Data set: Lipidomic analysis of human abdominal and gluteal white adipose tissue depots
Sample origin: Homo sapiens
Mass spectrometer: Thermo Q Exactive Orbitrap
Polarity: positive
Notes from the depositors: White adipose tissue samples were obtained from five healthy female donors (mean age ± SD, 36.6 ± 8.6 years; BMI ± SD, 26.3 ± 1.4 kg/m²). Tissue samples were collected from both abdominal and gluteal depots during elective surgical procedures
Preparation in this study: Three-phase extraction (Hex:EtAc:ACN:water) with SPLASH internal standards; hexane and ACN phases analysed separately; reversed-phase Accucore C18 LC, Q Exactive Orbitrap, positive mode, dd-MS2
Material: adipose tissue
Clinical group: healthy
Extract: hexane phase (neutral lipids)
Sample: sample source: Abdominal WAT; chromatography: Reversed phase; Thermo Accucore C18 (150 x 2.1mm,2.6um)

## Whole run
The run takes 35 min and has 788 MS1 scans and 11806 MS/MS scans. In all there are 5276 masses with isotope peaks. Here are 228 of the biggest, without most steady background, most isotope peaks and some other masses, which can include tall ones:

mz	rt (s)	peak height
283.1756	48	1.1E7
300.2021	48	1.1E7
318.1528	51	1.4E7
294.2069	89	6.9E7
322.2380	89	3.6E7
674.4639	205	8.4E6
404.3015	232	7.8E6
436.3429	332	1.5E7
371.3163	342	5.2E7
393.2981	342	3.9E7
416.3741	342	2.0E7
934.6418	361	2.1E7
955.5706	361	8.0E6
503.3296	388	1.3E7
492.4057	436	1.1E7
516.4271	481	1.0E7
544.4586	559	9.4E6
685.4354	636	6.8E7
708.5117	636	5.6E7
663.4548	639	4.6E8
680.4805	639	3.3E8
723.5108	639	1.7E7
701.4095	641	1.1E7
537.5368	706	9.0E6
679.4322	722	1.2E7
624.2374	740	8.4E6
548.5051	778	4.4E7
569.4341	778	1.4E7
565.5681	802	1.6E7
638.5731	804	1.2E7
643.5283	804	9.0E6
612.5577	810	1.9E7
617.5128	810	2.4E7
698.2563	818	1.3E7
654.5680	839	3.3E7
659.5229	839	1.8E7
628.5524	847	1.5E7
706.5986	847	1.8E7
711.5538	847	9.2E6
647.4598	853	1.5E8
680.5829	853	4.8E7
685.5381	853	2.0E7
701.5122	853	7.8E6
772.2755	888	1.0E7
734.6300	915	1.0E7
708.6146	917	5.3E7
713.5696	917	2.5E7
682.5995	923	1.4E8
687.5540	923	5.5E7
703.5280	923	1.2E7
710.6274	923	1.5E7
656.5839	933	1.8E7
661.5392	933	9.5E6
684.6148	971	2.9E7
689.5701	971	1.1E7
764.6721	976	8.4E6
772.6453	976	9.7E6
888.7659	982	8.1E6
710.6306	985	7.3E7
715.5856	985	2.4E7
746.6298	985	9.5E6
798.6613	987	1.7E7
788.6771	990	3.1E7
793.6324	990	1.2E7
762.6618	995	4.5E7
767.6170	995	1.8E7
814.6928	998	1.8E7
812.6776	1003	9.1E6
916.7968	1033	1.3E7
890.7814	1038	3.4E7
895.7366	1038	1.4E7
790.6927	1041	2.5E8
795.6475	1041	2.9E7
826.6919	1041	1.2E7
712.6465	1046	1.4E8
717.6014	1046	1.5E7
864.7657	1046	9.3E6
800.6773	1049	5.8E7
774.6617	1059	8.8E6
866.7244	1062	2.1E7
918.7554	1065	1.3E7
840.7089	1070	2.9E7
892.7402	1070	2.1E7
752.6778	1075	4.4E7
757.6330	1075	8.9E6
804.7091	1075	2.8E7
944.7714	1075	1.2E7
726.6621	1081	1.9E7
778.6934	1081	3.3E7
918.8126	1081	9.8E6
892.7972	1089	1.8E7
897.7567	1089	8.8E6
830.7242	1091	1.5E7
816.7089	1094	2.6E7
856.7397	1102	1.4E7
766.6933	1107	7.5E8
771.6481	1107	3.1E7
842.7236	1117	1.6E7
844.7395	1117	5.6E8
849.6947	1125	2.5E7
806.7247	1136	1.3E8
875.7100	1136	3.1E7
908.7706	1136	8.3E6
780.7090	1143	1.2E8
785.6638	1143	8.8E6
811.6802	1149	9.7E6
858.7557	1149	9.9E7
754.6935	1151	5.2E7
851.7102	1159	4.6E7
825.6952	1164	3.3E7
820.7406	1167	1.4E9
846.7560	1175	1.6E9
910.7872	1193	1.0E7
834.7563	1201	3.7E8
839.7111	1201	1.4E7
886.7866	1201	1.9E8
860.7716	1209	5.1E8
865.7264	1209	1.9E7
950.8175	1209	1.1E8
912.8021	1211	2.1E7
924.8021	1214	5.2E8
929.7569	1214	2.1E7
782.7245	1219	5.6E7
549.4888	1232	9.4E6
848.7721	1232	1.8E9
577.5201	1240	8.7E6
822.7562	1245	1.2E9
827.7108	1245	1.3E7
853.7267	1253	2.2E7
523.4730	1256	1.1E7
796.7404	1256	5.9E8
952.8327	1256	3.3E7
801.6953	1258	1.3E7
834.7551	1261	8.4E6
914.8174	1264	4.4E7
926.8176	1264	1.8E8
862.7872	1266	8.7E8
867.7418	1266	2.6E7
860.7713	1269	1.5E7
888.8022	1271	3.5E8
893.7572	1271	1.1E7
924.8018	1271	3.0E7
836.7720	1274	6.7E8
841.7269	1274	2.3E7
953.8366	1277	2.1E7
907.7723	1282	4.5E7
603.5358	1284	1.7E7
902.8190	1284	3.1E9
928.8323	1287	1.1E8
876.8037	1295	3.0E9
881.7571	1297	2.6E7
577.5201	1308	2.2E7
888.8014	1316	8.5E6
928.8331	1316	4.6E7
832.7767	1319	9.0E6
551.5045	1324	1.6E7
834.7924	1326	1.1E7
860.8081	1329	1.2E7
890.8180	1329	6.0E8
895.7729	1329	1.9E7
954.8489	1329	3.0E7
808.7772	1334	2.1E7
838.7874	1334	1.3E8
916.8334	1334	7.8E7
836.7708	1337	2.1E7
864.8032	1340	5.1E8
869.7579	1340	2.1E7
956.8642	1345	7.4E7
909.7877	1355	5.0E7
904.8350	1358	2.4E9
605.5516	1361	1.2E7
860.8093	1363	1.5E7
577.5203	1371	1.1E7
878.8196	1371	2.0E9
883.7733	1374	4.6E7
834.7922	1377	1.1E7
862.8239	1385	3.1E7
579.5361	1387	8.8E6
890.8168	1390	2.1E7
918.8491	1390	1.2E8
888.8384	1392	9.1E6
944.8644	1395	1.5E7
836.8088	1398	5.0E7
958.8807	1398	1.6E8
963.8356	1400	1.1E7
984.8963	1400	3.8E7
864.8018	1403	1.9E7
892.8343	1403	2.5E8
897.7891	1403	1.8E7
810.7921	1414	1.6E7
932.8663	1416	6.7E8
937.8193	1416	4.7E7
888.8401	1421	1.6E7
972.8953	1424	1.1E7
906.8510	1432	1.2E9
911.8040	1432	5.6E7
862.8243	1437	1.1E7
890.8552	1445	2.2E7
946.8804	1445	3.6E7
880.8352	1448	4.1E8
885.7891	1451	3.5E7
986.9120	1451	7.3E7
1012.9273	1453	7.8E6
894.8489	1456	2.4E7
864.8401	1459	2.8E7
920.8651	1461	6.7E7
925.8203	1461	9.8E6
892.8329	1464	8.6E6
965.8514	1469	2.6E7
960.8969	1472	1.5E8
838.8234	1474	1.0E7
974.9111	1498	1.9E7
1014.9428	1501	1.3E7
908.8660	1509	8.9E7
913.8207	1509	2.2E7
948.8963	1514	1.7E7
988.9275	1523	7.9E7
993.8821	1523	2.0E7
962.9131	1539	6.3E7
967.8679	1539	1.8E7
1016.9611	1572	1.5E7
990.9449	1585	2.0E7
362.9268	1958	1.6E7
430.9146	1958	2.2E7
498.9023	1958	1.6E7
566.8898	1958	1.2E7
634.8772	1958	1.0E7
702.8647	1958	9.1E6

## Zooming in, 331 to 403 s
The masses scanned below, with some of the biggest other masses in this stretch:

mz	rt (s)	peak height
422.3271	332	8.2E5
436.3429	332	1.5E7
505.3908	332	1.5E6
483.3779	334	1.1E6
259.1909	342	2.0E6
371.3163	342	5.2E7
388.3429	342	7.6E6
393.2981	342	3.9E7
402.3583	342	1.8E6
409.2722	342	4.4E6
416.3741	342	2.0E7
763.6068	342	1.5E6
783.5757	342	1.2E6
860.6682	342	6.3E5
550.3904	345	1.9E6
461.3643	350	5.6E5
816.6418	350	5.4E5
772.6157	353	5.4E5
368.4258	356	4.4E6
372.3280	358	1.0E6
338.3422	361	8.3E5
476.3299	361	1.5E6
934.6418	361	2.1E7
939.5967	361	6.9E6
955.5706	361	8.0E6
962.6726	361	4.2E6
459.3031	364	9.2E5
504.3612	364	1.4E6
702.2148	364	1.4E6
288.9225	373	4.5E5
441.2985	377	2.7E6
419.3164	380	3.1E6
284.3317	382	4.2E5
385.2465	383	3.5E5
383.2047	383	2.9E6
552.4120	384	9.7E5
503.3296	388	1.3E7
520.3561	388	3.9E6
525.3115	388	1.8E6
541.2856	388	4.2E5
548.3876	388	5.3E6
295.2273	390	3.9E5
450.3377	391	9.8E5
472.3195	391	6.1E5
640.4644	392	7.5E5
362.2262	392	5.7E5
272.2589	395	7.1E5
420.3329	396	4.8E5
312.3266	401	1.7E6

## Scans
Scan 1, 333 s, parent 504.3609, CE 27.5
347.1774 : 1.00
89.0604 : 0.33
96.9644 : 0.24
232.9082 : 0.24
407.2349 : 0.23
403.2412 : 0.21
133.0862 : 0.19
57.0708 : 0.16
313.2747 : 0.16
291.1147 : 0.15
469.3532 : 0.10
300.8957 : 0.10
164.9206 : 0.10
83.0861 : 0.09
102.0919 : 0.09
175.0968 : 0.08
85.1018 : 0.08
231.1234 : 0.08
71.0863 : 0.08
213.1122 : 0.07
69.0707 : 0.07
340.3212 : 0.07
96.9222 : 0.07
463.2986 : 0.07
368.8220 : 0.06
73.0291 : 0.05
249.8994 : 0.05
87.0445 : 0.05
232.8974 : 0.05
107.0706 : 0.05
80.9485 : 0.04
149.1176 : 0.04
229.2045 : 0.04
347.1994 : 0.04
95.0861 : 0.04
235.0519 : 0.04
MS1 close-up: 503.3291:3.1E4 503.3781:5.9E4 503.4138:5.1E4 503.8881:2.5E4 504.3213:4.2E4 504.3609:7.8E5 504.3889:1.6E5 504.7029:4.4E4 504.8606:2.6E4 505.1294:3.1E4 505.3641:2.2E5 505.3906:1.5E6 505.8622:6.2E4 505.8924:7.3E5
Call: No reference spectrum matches. No formula scored well. Low-mass fragments fit 133.0862 C6H13O3+, 102.0919 C5H12NO+, 89.0604 C4H9O2+, 85.1018 C6H13+, 83.0861 C6H11+, 73.0291 C3H5O2+, 71.0863 C5H11+, 69.0707 C5H9+, 57.0708 C4H9+.

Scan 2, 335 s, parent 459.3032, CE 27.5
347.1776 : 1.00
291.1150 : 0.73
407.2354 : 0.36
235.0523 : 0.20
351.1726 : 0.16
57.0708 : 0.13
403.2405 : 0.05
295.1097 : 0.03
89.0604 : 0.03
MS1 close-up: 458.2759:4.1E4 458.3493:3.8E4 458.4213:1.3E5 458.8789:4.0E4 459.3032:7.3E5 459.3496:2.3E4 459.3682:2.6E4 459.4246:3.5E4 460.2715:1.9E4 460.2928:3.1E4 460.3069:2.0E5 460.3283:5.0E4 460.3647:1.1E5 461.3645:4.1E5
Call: Tentatively bis(2,4-ditert-butylphenyl) hydrogen phosphite, CC(C)(C)c1ccc(OP(O)Oc2ccc(C(C)(C)C)cc2C(C)(C)C)c(C(C)(C)C)c1 (C28H43O3P, [M+H]+). Likely class: Benzene and substituted derivatives.
Candidates for C28H43O3P [M+H]+, with the chance of each: bis(2,4-ditert-butylphenyl) hydrogen phosphite, CC(C)(C)c1ccc(OP(O)Oc2ccc(C(C)(C)C)cc2C(C)(C)C)c(C(C)(C)C)c1: 0.60; not listed: 0.40
Assigned peaks: 57.0708 = C4H9+; 235.0523 = C12H12O3P+; 291.1150 = C16H20O3P+; 347.1776 = C20H28O3P+; 403.2405 = C24H36O3P+

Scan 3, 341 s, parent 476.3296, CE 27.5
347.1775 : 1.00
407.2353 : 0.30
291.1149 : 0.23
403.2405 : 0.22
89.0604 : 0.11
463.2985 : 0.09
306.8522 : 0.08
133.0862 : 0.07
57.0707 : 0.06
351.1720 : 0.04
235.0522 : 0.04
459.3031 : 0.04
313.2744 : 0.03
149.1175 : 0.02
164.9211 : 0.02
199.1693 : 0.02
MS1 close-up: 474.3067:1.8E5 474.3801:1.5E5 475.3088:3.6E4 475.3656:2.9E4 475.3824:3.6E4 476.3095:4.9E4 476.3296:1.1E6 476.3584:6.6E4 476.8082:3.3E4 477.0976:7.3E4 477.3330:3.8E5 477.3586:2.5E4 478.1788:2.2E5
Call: Appears at about the same time as scan 2, and the two masses fit one molecule, C28H43O3P, as [M+H]+ there and [M+NH4]+ here. Tentatively bis(2,4-ditert-butylphenyl) hydrogen phosphite, CC(C)(C)c1ccc(OP(O)Oc2ccc(C(C)(C)C)cc2C(C)(C)C)c(C(C)(C)C)c1 (C28H43O3P, [M+NH4]+). Likely class: Benzene and substituted derivatives.
Candidates for C28H43O3P [M+NH4]+, with the chance of each: bis(2,4-ditert-butylphenyl) hydrogen phosphite, CC(C)(C)c1ccc(OP(O)Oc2ccc(C(C)(C)C)cc2C(C)(C)C)c(C(C)(C)C)c1: 0.55; not listed: 0.45
Assigned peaks: 57.0707 = C4H9+; 291.1149 = C16H20O3P+; 347.1775 = C20H28O3P+; 403.2405 = C24H36O3P+

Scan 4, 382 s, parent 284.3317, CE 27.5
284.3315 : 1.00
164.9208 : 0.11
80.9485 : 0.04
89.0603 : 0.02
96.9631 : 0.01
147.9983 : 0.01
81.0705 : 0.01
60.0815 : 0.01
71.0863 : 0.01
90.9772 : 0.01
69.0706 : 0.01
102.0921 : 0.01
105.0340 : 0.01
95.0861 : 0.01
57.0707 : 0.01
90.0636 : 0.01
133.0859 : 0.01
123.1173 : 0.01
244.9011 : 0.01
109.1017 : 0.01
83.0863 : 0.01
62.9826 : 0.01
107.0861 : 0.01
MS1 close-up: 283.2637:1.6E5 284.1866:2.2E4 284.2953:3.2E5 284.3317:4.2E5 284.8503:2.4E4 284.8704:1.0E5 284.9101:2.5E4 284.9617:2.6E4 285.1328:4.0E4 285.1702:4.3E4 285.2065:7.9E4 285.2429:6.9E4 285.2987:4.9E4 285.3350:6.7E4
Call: Best ion formula, uncertain: C19H42N+. The call may need more than this one scan. The spectrum may be mixed.

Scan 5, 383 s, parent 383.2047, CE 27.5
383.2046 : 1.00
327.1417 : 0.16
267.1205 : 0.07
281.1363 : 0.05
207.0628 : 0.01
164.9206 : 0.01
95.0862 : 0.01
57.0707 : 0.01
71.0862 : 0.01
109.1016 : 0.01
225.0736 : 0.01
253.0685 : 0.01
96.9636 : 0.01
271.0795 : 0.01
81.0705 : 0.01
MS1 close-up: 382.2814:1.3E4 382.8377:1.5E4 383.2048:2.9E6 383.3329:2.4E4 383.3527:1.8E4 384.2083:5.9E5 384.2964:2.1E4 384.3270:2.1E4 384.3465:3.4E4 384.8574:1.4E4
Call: The ion is C18H32NaO7+.

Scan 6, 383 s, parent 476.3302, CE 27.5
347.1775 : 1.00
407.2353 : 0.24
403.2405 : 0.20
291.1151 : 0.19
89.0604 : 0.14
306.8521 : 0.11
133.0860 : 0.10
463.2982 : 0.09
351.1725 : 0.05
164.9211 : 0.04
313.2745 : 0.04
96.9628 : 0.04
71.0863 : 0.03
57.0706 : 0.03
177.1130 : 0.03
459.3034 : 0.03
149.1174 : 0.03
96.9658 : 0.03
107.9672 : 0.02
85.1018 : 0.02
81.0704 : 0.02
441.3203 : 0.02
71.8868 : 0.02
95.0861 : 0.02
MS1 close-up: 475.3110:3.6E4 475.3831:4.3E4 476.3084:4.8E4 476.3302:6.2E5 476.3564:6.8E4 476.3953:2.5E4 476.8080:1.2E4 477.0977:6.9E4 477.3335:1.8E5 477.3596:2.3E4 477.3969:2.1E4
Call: This mass peaks at the same time as that of scan 2, and the two masses fit one molecule, C28H43O3P, as [M+H]+ there and [M+NH4]+ here. Tentatively bis(2,4-ditert-butylphenyl) hydrogen phosphite, CC(C)(C)c1ccc(OP(O)Oc2ccc(C(C)(C)C)cc2C(C)(C)C)c(C(C)(C)C)c1 (C28H43O3P, [M+NH4]+). Likely class: Benzene and substituted derivatives.
Candidates for C28H43O3P [M+NH4]+, with the chance of each: bis(2,4-ditert-butylphenyl) hydrogen phosphite, CC(C)(C)c1ccc(OP(O)Oc2ccc(C(C)(C)C)cc2C(C)(C)C)c(C(C)(C)C)c1: 0.54; not listed: 0.46
Assigned peaks: 291.1151 = C16H20O3P+; 347.1775 = C20H28O3P+; 403.2405 = C24H36O3P+

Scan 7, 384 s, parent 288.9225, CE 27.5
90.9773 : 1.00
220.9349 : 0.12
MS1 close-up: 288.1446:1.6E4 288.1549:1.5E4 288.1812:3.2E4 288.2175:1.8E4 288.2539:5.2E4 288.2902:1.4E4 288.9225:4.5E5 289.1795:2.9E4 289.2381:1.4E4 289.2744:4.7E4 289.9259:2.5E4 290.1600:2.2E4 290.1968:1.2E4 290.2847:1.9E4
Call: Reads as inorganic or metal-containing ion. A better scan would help confirm this.

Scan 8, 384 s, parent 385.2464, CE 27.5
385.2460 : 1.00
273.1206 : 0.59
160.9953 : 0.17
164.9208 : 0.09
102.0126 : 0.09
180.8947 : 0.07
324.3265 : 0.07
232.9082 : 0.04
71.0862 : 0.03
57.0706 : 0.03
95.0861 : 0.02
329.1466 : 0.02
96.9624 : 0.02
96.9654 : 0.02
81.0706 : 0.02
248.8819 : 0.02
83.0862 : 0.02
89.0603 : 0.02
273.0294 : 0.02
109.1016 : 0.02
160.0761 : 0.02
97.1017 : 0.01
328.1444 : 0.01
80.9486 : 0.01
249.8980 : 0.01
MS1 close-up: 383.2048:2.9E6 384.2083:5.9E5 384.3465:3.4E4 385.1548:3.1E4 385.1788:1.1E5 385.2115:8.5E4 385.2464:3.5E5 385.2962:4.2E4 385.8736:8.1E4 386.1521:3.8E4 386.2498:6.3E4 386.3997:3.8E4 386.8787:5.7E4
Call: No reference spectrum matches. No formula scored well. Low-mass fragments fit 71.0862 C5H11+, 57.0706 C4H9+. The spectrum may be mixed.

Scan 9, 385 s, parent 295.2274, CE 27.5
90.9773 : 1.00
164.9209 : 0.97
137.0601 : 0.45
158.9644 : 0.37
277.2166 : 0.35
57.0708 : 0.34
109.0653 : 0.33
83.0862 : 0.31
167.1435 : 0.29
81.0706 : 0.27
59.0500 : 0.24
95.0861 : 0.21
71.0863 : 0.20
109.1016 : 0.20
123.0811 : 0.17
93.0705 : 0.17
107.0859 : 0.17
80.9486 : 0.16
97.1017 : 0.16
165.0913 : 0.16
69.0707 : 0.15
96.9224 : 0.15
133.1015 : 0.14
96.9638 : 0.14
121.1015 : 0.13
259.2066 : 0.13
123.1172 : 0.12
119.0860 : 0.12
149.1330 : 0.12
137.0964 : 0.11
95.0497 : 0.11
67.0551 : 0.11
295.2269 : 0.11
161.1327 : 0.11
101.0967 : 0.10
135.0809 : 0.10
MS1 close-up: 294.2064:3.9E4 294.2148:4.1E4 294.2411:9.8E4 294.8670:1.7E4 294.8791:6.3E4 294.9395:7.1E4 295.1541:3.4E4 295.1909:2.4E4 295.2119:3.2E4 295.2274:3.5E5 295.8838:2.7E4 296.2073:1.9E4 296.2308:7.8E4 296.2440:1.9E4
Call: The ion is C18H31O3+.
Assigned peaks: 57.0708 = C4H9+; 59.0500 = C3H7O+; 67.0551 = C5H7+; 69.0707 = C5H9+; 71.0863 = C5H11+; 81.0706 = C6H9+; 83.0862 = C6H11+; 93.0705 = C7H9+; 95.0497 = C6H7O+; 95.0861 = C7H11+; 97.1017 = C7H13+; 101.0967 = C6H13O+; 107.0859 = C8H11+; 109.0653 = C7H9O+; 109.1016 = C8H13+; 119.0860 = C9H11+; 123.0811 = C8H11O+; 133.1015 = C10H13+; 135.0809 = C9H11O+; 137.0601 = C8H9O2+; 137.0964 = C9H13O+; 149.1330 = C11H17+; 161.1327 = C12H17+; 165.0913 = C10H13O2+; 167.1435 = C11H19O+; 259.2066 = C18H27O+; 277.2166 = C18H29O2+; 295.2269 = precursor

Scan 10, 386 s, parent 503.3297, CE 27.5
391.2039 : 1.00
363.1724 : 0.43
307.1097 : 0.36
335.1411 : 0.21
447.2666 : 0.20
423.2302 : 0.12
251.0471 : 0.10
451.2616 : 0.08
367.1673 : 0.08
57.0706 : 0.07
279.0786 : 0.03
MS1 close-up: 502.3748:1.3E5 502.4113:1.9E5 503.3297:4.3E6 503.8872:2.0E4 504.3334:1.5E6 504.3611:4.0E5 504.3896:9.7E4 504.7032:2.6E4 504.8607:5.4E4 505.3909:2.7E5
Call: Tentatively bis(2,4-ditert-butylphenyl) ethyl phosphate, CCOP(=O)(Oc1ccc(C(C)(C)C)cc1C(C)(C)C)Oc1ccc(C(C)(C)C)cc1C(C)(C)C (C30H47O4P, [M+H]+). Likely class: Organic phosphoric acids and derivatives.
Candidates for C30H47O4P [M+H]+, with the chance of each: bis(2,4-ditert-butylphenyl) ethyl phosphate, CCOP(=O)(Oc1ccc(C(C)(C)C)cc1C(C)(C)C)Oc1ccc(C(C)(C)C)cc1C(C)(C)C: 0.66; not listed: 0.34
Assigned peaks: 57.0706 = C4H9+; 251.0471 = C12H12O4P+; 307.1097 = C16H20O4P+; 391.2039 = C22H32O4P+; 447.2666 = C26H40O4P+

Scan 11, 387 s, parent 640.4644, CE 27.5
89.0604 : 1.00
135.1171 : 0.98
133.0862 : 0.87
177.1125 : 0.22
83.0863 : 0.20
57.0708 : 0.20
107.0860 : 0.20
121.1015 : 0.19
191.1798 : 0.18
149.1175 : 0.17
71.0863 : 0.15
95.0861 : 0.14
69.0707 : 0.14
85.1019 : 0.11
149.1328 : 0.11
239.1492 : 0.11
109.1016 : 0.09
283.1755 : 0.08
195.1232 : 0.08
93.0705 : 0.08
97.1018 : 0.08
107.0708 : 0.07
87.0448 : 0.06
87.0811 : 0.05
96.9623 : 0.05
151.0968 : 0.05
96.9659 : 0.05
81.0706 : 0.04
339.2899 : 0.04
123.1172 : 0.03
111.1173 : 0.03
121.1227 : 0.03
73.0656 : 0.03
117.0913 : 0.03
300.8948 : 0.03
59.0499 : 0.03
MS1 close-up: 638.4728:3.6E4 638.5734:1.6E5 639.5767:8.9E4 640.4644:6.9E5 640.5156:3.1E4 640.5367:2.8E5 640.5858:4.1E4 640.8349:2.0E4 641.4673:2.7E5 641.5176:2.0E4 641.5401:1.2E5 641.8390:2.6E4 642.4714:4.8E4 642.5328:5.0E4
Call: Best ion formula, uncertain: C32H66NO11+. The call may need more than this one scan.
Assigned peaks: 57.0708 = C4H9+; 69.0707 = C5H9+; 71.0863 = C5H11+; 81.0706 = C6H9+; 83.0863 = C6H11+; 85.1019 = C6H13+; 87.0448 = C4H7O2+; 87.0811 = C5H11O+; 89.0604 = C4H9O2+; 93.0705 = C7H9+; 95.0861 = C7H11+; 97.1018 = C7H13+; 107.0708 = C4H11O3+; 107.0860 = C8H11+; 109.1016 = C8H13+; 133.0862 = C6H13O3+; 149.1175 = C7H17O3+; 149.1328 = C11H17+; 151.0968 = C6H15O4+; 177.1125 = C8H17O4+; 191.1798 = C14H23+; 195.1232 = C8H19O5+; 239.1492 = C10H23O6+; 283.1755 = C12H27O7+; 339.2899 = C21H39O3+

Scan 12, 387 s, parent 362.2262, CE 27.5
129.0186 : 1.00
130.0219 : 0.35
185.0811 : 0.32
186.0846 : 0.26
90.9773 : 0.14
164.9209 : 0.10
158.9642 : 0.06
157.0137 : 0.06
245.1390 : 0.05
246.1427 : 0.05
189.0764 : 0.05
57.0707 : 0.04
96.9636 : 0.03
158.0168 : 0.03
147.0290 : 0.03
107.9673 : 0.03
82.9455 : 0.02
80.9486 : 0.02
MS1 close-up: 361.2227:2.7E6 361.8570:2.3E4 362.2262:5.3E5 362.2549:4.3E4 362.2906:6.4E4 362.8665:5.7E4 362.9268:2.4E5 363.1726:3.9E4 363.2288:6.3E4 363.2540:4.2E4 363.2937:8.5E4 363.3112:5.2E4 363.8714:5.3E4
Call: Likely Tributyl citrate, CCCCOC(=O)CC(O)(CC(=O)OCCCC)C(=O)OCCCC (C18H32O7, [M+H]+). Likely class: Carboxylic acids and derivatives. The selected precursor is its M+1 isotope peak.

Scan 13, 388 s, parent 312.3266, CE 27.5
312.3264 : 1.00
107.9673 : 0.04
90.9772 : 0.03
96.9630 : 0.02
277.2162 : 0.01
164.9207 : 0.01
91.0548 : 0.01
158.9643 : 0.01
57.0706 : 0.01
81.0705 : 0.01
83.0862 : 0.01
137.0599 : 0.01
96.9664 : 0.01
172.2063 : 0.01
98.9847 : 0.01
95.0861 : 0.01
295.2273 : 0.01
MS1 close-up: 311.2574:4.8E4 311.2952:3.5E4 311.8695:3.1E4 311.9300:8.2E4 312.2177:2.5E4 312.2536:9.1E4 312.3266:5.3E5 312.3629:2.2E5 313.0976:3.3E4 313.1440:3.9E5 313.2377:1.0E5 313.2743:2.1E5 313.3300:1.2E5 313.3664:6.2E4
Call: Best ion formula, uncertain: C20H42NO+. The call may need more than this one scan.

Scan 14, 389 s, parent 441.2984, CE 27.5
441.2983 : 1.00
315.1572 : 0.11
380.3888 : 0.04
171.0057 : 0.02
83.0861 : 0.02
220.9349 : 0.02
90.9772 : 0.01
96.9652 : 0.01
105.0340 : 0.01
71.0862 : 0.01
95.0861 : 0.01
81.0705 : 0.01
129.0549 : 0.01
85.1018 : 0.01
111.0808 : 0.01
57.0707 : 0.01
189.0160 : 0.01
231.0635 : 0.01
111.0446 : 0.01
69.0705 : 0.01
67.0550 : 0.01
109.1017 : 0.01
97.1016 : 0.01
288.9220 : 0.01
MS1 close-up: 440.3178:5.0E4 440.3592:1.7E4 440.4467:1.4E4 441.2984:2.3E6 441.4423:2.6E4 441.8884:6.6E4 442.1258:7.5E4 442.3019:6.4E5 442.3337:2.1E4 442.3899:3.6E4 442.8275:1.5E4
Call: [M+Na]+ of C26H42O4; probably Diisononyl phthalate, CC(C)CCCCCCOC(=O)c1ccccc1C(=O)OCCCCCCC(C)C or a near isomer.
Assigned peaks: 57.0707 = C4H9+; 67.0550 = C5H7+; 69.0705 = C5H9+; 71.0862 = C5H11+; 81.0705 = C6H9+; 83.0861 = C6H11+; 85.1018 = C6H13+; 95.0861 = C7H11+; 97.1016 = C7H13+; 105.0340 = C7H5O+; 109.1017 = C8H13+; 111.0446 = C6H7O2+; 111.0808 = C7H11O+; 129.0549 = C6H9O3+; 189.0160 = C8H6NaO4+; 231.0635 = C11H12NaO4+; 315.1572 = C17H24NaO4+; 441.2983 = precursor

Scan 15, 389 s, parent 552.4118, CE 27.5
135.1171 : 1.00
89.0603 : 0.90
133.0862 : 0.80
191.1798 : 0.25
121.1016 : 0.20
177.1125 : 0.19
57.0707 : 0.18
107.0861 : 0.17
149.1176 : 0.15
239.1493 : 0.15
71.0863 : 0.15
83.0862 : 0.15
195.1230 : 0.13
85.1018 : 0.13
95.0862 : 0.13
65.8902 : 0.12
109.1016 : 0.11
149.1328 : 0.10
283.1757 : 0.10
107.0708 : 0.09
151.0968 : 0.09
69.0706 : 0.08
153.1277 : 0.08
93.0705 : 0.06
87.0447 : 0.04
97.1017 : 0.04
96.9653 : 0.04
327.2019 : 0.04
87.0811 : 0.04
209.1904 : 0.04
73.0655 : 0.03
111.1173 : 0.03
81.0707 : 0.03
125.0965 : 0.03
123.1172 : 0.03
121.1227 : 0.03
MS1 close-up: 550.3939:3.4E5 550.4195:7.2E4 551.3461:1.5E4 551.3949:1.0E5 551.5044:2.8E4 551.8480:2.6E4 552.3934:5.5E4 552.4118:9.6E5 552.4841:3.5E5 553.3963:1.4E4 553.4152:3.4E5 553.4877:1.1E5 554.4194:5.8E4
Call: Best ion formula, uncertain: C28H58NO9+.
Assigned peaks: 57.0707 = C4H9+; 69.0706 = C5H9+; 71.0863 = C5H11+; 83.0862 = C6H11+; 85.1018 = C6H13+; 87.0447 = C4H7O2+; 87.0811 = C5H11O+; 89.0603 = C4H9O2+; 93.0705 = C7H9+; 95.0862 = C7H11+; 97.1017 = C7H13+; 107.0708 = C4H11O3+; 107.0861 = C8H11+; 109.1016 = C8H13+; 133.0862 = C6H13O3+; 149.1176 = C7H17O3+; 149.1328 = C11H17+; 151.0968 = C6H15O4+; 153.1277 = C10H17O+; 177.1125 = C8H17O4+; 191.1798 = C14H23+; 195.1230 = C8H19O5+; 239.1493 = C10H23O6+; 283.1757 = C12H27O7+; 327.2019 = C14H31O8+

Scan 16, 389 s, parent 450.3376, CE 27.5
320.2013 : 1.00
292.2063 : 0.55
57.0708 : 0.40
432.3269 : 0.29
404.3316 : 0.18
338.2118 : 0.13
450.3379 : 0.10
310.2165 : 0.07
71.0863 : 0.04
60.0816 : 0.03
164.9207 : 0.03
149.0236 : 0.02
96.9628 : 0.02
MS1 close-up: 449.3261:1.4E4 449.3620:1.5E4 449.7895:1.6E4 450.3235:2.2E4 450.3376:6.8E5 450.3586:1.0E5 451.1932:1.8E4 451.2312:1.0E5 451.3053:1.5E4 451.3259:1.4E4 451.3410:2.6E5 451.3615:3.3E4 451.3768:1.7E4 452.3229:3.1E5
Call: Best ion formula, uncertain: C30H44NO2+. Another ion of the same compound would help confirm this.
Assigned peaks: 57.0708 = C4H9+; 320.2013 = C22H26NO+; 432.3269 = C30H42NO+; 450.3379 = precursor

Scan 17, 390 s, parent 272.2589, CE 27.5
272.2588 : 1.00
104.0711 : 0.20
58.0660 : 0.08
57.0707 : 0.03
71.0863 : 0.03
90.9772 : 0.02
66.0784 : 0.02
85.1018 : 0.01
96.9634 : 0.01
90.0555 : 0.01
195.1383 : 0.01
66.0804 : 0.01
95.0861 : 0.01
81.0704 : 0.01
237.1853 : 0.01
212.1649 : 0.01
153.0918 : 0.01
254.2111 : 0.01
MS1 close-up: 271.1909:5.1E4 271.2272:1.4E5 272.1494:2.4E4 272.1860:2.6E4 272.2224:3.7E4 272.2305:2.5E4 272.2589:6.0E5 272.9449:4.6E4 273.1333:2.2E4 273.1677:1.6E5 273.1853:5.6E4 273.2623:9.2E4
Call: [M+H]+ of C16H33NO2; a weak lead is 2-(Dodecyldimethylammonio)acetate, CCCCCCCCCCCC[N+](C)(C)CC(=O)[O-] or something close to it. Likely class: Carboxylic acids and derivatives.
Assigned peaks: 57.0707 = C4H9+; 58.0660 = C3H8N+; 71.0863 = C5H11+; 85.1018 = C6H13+; 90.0555 = C3H8NO2+; 95.0861 = C7H11+; 104.0711 = C4H10NO2+; 272.2588 = precursor

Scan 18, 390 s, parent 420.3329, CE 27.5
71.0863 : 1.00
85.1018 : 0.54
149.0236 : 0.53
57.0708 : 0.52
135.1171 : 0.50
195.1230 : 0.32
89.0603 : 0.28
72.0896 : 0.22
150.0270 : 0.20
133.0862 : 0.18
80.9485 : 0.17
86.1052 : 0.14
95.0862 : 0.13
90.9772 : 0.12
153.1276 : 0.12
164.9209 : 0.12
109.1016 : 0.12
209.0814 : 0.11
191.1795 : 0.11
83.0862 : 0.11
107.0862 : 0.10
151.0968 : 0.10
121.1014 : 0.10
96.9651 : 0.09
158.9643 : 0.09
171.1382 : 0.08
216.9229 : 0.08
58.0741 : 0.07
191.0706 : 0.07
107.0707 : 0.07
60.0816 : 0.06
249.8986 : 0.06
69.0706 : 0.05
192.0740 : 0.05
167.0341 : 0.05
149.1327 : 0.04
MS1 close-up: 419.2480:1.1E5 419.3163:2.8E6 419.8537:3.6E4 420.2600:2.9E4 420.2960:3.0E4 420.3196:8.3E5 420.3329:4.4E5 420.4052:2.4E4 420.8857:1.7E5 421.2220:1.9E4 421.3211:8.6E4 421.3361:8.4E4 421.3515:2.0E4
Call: Tentatively Triethylene glycol bis(2-ethylhexanoate), CCCCC(CC)C(=O)OCCOCCOCCOC(=O)C(CC)CCCC (C22H42O6, [M+NH4]+). The call may need more than this one scan. The spectrum may be mixed.
Candidates for C22H42O6 [M+NH4]+, with the chance of each: Triethylene glycol bis(2-ethylhexanoate), CCCCC(CC)C(=O)OCCOCCOCCOC(=O)C(CC)CCCC: 0.60; not listed: 0.40
Assigned peaks: 57.0708 = C4H9+; 69.0706 = C5H9+; 71.0863 = C5H11+; 83.0862 = C6H11+; 85.1018 = C6H13+; 95.0862 = C7H11+; 107.0707 = C4H11O3+; 107.0862 = C8H11+; 109.1016 = C8H13+; 149.1327 = C11H17+; 151.0968 = C6H15O4+; 153.1276 = C10H17O+; 171.1382 = C10H19O2+; 191.1795 = C14H23+; 195.1230 = C8H19O5+

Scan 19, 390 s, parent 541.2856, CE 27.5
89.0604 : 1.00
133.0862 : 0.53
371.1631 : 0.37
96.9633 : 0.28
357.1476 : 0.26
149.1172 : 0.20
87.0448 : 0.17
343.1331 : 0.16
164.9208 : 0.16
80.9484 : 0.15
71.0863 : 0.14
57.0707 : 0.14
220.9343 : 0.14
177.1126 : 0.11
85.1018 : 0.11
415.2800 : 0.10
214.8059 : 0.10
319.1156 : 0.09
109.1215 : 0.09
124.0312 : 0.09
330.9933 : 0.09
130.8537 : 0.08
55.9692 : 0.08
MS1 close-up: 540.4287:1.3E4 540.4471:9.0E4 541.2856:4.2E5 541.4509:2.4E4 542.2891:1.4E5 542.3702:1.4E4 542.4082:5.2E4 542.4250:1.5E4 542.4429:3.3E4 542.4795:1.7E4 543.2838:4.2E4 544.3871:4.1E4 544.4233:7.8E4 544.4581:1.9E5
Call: Elutes with scan 10, and the two masses fit one molecule, C30H47O4P, as [M+H]+ there and [M+K]+ here. That would make the ion C30H47KO4P+.

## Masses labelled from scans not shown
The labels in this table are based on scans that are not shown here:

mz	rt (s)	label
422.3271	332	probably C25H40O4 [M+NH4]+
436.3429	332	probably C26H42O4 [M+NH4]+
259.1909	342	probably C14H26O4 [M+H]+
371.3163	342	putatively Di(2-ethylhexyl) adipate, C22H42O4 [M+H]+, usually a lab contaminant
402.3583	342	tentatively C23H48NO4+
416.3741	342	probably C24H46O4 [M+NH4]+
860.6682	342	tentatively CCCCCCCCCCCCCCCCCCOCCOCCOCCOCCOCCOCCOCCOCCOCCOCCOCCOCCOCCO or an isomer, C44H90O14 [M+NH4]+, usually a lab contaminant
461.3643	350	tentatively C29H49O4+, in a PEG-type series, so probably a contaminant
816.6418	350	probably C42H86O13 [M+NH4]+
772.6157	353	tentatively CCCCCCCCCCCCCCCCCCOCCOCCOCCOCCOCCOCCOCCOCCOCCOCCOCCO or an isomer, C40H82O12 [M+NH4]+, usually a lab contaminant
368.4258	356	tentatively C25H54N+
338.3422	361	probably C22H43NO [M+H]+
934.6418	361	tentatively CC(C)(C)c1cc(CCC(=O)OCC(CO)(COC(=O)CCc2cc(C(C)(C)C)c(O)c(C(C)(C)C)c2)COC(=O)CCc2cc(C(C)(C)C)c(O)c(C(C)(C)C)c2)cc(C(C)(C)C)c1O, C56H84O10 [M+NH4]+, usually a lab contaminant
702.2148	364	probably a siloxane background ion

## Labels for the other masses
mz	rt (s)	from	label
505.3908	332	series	likely a PEG-type polymer or detergent, one of a series 44.026 Da apart in neutral mass
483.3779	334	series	likely a PEG-type polymer or detergent, one of a series 44.026 Da apart in neutral mass
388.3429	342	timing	probably [M+NH4]+ of the molecule that gives 371.3163 (putatively Di(2-ethylhexyl) adipate), usually a lab contaminant
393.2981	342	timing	probably [M+Na]+ of the molecule that gives 371.3163 (putatively Di(2-ethylhexyl) adipate), usually a lab contaminant
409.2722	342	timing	probably [M+K]+ of the molecule that gives 371.3163 (putatively Di(2-ethylhexyl) adipate), usually a lab contaminant
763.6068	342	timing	probably [2M+Na]+ of the molecule that gives 371.3163 (putatively Di(2-ethylhexyl) adipate), usually a lab contaminant
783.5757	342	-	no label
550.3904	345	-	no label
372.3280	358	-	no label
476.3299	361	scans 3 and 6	tentatively bis(2,4-ditert-butylphenyl) hydrogen phosphite, C28H43O3P [M+NH4]+, usually a lab contaminant
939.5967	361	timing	probably [M+Na]+ of the molecule that gives 934.6418 (C56H84O10), usually a lab contaminant
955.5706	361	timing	probably [M+K]+ of the molecule that gives 934.6418 (C56H84O10), usually a lab contaminant
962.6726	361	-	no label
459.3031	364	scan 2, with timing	probably [M+H]+ of the molecule that gives 476.3299 (C28H43O3P), usually a lab contaminant
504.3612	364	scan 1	no label
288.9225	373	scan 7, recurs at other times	probably an inorganic or metal-containing ion (perhaps background, or a peak's tail)
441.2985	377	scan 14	likely Diisononyl phthalate or an isomer, C26H42O4 [M+Na]+, usually a lab contaminant
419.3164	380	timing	probably [M+H]+ of the molecule that gives 441.2985 (likely Diisononyl phthalate or an isomer), usually a lab contaminant
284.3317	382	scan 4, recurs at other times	tentatively C19H42N+ (the spectrum may be mixed) (perhaps background, or a peak's tail)
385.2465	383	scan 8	no label
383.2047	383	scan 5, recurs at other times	probably C18H32NaO7+ (perhaps background, or a peak's tail)
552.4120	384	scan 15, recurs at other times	tentatively C28H58NO9+ (perhaps background, or a peak's tail)
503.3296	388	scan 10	tentatively bis(2,4-ditert-butylphenyl) ethyl phosphate, C30H47O4P [M+H]+, usually a lab contaminant
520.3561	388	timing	probably [M+NH4]+ of the molecule that gives 503.3296 (tentatively bis(2,4-ditert-butylphenyl) ethyl phosphate), usually a lab contaminant
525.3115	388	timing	probably [M+Na]+ of the molecule that gives 503.3296 (tentatively bis(2,4-ditert-butylphenyl) ethyl phosphate), usually a lab contaminant
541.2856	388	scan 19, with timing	probably [M+K]+ of the molecule that gives 503.3296 (tentatively bis(2,4-ditert-butylphenyl) ethyl phosphate), usually a lab contaminant
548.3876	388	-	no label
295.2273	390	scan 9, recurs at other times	C18H31O3+ (perhaps background, or a peak's tail)
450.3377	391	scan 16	tentatively C30H44NO2+
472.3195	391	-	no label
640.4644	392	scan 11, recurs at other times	tentatively C32H66NO11+ (perhaps background, or a peak's tail)
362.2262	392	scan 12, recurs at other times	perhaps an isotope peak of C18H33O7+ (perhaps background, or a peak's tail)
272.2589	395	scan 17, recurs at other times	tentatively 2-(Dodecyldimethylammonio)acetate or an isomer, C16H33NO2 [M+H]+, usually a lab contaminant (perhaps background, or a peak's tail)
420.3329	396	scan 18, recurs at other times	tentatively Triethylene glycol bis(2-ethylhexanoate), C22H42O6 [M+NH4]+ (the spectrum may be mixed), usually a lab contaminant (perhaps background, or a peak's tail)
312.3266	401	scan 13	tentatively C20H42NO+

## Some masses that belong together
- At 342 s, 5 masses probably come from one molecule, putatively Di(2-ethylhexyl) adipate (C22H42O4), usually a lab contaminant: 371.3163 [M+H]+, 393.2981 [M+Na]+, 388.3429 [M+NH4]+, 409.2722 [M+K]+ and 763.6068 [2M+Na]+.
- At 361 s, 2 masses probably come from one molecule, tentatively bis(2,4-ditert-butylphenyl) hydrogen phosphite (C28H43O3P), usually a lab contaminant: 476.3299 [M+NH4]+ and 459.3031 [M+H]+.
- At 361 s, 3 masses probably come from one molecule, tentatively CC(C)(C)c1cc(CCC(=O)OCC(CO)(COC(=O)CCc2cc(C(C)(C)C)c(O)c(C(C)(C)C)c2)COC(=O)CCc2cc(C(C)(C)C)c(O)c(C(C)(C)C)c2)cc(C(C)(C)C)c1O (C56H84O10), usually a lab contaminant: 934.6418 [M+NH4]+, 939.5967 [M+Na]+ and 955.5706 [M+K]+.
- At 377 s, 2 masses probably come from one molecule, likely Diisononyl phthalate or an isomer (C26H42O4), usually a lab contaminant: 441.2985 [M+Na]+ and 419.3164 [M+H]+.
- At 388 s, 4 masses probably come from one molecule, tentatively bis(2,4-ditert-butylphenyl) ethyl phosphate (C30H47O4P), usually a lab contaminant: 503.3296 [M+H]+, 525.3115 [M+Na]+, 520.3561 [M+NH4]+ and 541.2856 [M+K]+.